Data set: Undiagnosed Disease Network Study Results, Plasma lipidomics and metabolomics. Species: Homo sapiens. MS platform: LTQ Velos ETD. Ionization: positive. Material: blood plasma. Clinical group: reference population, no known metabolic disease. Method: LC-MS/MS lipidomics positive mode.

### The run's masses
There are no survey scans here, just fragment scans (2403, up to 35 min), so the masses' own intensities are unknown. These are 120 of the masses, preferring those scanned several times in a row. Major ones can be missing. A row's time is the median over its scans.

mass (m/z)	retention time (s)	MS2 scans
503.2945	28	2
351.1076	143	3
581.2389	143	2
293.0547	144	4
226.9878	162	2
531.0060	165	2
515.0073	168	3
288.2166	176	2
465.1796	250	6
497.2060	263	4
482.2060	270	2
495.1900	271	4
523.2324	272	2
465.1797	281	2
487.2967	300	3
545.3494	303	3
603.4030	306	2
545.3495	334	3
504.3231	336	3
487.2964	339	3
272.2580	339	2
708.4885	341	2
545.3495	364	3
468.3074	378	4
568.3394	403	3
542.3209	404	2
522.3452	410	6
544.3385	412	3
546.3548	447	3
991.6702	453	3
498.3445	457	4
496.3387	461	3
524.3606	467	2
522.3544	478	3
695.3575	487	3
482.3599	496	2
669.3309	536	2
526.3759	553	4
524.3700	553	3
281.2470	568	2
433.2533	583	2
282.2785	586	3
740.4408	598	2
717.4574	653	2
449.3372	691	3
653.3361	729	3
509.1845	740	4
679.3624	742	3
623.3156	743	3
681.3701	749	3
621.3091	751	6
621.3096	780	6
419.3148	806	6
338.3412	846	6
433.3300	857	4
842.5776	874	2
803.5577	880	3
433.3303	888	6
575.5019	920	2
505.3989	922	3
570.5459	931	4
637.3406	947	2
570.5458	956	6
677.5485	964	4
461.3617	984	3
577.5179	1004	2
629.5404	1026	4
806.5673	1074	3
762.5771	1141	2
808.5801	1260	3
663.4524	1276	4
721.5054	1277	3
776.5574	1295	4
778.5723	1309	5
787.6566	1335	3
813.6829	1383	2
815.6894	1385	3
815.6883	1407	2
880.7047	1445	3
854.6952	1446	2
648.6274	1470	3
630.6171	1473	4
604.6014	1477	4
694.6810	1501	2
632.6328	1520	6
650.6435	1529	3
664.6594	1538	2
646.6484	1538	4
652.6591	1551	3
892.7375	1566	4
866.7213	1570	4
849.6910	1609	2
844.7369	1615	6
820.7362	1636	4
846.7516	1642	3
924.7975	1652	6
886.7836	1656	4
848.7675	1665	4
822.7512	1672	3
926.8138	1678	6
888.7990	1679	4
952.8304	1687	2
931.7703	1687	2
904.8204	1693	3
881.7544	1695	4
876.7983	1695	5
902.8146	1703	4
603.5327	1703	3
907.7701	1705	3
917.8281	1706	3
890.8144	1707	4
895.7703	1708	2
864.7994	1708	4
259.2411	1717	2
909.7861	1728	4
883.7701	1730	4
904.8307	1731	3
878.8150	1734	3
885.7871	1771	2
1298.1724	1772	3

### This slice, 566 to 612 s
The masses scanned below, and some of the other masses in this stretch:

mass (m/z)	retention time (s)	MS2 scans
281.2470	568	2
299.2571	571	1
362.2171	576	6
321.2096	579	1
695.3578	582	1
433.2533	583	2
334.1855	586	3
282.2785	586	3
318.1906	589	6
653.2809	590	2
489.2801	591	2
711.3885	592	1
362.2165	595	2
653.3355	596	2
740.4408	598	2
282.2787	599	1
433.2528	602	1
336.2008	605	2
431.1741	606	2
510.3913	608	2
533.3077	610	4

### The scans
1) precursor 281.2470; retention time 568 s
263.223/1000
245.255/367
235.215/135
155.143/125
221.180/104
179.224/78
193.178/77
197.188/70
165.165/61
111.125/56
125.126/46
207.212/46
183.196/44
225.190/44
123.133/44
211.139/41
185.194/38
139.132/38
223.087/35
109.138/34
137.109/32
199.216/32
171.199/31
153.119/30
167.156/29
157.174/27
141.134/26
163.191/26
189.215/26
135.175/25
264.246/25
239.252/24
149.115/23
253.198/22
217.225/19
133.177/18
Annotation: Ion formula probably C18H33O2+. Much of the strong signal is not assigned to this ion.

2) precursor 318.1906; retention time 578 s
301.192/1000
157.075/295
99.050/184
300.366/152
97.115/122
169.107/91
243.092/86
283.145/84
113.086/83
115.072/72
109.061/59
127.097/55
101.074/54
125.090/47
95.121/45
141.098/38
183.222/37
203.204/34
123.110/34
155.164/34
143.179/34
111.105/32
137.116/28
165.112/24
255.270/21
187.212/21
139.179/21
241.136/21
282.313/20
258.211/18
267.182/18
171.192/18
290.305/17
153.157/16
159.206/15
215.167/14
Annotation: Composition C15H28NO6+; not identified further. A better scan would help confirm this. Much of the strong signal is not assigned to this ion.

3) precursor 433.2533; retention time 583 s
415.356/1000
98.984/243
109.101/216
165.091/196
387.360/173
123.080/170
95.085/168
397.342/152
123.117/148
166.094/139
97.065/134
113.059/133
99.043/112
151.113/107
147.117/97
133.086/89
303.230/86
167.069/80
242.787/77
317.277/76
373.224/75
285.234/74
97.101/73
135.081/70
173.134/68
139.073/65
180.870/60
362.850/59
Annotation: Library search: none. No formula scored well. Fragments with one fitting formula: 165.091 C10H13O2+, 123.117 C9H15+, 123.080 C8H11O+, 109.101 C8H13+, 95.085 C7H11+.

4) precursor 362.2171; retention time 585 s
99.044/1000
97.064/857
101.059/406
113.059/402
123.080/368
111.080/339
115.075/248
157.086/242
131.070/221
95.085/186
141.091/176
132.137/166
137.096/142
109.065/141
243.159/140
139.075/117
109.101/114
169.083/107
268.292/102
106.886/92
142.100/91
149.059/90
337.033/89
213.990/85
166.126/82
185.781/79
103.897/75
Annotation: Ion C17H32NO7+, likely [M+NH4]+ of C17H28O7; structure open. Confidence 0.79.

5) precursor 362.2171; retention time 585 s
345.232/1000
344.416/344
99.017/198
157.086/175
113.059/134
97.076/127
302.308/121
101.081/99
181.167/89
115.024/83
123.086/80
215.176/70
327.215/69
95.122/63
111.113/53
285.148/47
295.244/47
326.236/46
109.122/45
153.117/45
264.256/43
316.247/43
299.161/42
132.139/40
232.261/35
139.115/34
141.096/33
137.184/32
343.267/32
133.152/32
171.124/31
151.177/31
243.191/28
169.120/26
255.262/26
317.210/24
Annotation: Composition C17H32NO7+; not identified further. A better scan would help confirm this.

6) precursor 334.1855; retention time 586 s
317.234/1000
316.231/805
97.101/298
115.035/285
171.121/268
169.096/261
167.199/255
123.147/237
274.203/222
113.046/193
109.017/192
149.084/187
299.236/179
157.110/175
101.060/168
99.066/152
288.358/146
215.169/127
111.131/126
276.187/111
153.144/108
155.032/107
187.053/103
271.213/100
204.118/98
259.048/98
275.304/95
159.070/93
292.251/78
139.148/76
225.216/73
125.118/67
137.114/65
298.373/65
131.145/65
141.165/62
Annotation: Composition C15H28NO7+; not identified further. A better scan would help confirm this.

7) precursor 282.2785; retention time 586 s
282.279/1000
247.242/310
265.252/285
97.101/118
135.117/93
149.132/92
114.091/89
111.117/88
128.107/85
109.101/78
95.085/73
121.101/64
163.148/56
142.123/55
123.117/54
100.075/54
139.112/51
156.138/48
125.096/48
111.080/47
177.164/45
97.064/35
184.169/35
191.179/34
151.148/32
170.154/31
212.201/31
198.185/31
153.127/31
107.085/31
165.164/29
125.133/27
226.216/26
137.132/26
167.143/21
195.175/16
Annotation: A weak lead: FA 18:1 amide, C18H35NO, [M+H]+. Confidence 0.53.

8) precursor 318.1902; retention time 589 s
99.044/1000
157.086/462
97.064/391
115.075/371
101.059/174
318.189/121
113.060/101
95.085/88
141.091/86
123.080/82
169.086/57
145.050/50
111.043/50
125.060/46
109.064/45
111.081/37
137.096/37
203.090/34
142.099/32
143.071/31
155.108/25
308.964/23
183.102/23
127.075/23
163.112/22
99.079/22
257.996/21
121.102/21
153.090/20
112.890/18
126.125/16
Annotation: Ion C15H28NO6+, likely [M+NH4]+ of C15H24O6; structure open. Confidence 0.87.
Possible structures for C15H24O6 [M+NH4]+ (probability): CC=COC1C(C2COC(C)(C)O2)OC2OC(C)(C)OC21 0.11 | other 0.89

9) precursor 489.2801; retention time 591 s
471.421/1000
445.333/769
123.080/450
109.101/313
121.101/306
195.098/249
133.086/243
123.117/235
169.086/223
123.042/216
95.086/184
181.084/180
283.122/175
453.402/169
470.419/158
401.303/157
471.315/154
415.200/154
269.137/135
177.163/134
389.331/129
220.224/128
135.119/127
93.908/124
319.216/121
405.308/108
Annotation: Ion formula probably C26H42NaO7+. A better scan would help confirm this.

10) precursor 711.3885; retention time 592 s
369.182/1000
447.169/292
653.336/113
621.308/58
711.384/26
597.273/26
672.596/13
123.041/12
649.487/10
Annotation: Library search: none. Ranked ion formulas (unconfirmed): C32H59N2O15+, score 0.17.

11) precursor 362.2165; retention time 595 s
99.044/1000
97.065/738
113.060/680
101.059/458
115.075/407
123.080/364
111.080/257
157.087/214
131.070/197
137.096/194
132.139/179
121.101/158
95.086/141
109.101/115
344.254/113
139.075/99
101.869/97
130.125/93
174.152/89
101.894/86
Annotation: Ion C17H32NO7+, likely [M+NH4]+ of C17H28O7; structure open. Confidence 0.80.

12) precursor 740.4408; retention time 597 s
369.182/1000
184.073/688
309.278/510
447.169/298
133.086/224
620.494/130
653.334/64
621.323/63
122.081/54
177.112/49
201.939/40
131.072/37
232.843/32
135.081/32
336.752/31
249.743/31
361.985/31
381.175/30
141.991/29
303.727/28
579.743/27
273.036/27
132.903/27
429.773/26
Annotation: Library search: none. No formula scored well. Fragments with one fitting formula: 133.086 C6H13O3+, 122.081 C4H12NO3+. Commonly read as 133.086 (polyethylene glycol unit), though other structures fit.

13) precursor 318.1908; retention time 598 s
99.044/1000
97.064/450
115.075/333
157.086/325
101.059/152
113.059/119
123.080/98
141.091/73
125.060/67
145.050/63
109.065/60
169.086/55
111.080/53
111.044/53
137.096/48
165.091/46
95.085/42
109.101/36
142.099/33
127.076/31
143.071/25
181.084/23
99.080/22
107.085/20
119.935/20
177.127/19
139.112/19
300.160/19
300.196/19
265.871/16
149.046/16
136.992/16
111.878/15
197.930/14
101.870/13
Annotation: Fragments: 99.044 C5H7O2+, 97.064 C6H9O+. Ion C15H28NO6+, likely [M+NH4]+ of C15H24O6; structure open. Confidence 0.88.
Possible structures for C15H24O6 [M+NH4]+ (probability): CC=COC1C(C2COC(C)(C)O2)OC2OC(C)(C)OC21 0.11 | other 0.89

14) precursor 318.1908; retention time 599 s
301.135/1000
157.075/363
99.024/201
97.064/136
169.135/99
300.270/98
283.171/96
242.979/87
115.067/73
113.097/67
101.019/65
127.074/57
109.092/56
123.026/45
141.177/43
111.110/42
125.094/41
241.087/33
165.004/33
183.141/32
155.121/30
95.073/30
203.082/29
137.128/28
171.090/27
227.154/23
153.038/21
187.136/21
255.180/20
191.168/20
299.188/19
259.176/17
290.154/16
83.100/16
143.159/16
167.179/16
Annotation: Composition C15H28NO6+; not identified further. A better scan would help confirm this. Much of the strong signal is not assigned to this ion.

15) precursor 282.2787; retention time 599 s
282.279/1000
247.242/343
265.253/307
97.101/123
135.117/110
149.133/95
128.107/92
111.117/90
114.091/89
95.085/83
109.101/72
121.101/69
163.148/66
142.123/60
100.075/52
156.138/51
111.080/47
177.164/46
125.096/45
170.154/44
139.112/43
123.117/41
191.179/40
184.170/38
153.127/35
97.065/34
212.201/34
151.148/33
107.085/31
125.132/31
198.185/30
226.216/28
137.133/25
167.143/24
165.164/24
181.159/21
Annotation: Assigned product ions: 265.253 C18H33O+, 247.242 C18H31+, 97.101 C7H13+. A weak lead: FA 18:1 amide, C18H35NO, [M+H]+. Confidence 0.53.

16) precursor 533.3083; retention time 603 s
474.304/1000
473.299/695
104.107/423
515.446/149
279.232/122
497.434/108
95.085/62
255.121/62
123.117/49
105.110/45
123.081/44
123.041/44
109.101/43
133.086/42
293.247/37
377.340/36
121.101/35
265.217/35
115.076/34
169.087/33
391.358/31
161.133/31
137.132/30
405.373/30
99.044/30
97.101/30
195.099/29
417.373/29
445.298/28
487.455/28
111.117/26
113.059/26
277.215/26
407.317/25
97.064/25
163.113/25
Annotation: Ion formula probably C28H46NaO8+. A better scan would help confirm this. Much of the strong signal is not assigned to this ion.

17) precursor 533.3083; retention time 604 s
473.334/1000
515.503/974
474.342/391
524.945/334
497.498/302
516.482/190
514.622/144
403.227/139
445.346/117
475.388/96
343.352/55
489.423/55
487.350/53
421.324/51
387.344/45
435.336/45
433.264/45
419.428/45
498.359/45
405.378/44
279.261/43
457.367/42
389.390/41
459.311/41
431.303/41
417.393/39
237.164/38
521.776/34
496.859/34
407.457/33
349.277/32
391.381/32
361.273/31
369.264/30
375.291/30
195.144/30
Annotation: Ion formula probably C28H46NaO8+. A better scan would help confirm this. Much of the strong signal is not assigned to this ion.

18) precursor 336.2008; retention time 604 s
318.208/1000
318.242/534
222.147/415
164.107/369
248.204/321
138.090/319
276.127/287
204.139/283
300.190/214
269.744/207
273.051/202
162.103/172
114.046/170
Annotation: Ion formula probably C15H30NO7+. This ion alone may not settle the call.

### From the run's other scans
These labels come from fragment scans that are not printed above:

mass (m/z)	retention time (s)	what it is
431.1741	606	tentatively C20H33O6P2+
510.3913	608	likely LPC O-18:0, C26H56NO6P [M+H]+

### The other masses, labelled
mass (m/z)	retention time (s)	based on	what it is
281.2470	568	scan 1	tentatively C18H33O2+ (the spectrum may be mixed)
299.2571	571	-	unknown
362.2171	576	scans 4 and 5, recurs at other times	probably C17H28O7 [M+NH4]+ (perhaps background, or a peak's tail)
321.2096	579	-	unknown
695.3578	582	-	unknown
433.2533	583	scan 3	unknown
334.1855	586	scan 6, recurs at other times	probably C15H28NO7+ (perhaps background, or a peak's tail)
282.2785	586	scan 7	tentatively FA 18:1 amide, C18H35NO [M+H]+, usually a lab contaminant
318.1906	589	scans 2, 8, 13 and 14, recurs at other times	probably C15H24O6 [M+NH4]+ (perhaps background, or a peak's tail)
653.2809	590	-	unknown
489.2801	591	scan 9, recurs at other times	tentatively C26H42NaO7+ (perhaps background, or a peak's tail)
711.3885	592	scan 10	unknown
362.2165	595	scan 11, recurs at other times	probably C17H28O7 [M+NH4]+ (perhaps background, or a peak's tail)
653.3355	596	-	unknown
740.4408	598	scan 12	unknown
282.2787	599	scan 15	tentatively FA 18:1 amide, C18H35NO [M+H]+, usually a lab contaminant
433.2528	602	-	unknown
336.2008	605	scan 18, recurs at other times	tentatively C15H30NO7+ (perhaps background, or a peak's tail)
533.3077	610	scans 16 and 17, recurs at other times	tentatively C28H46NaO8+ (the spectrum may be mixed) (perhaps background, or a peak's tail)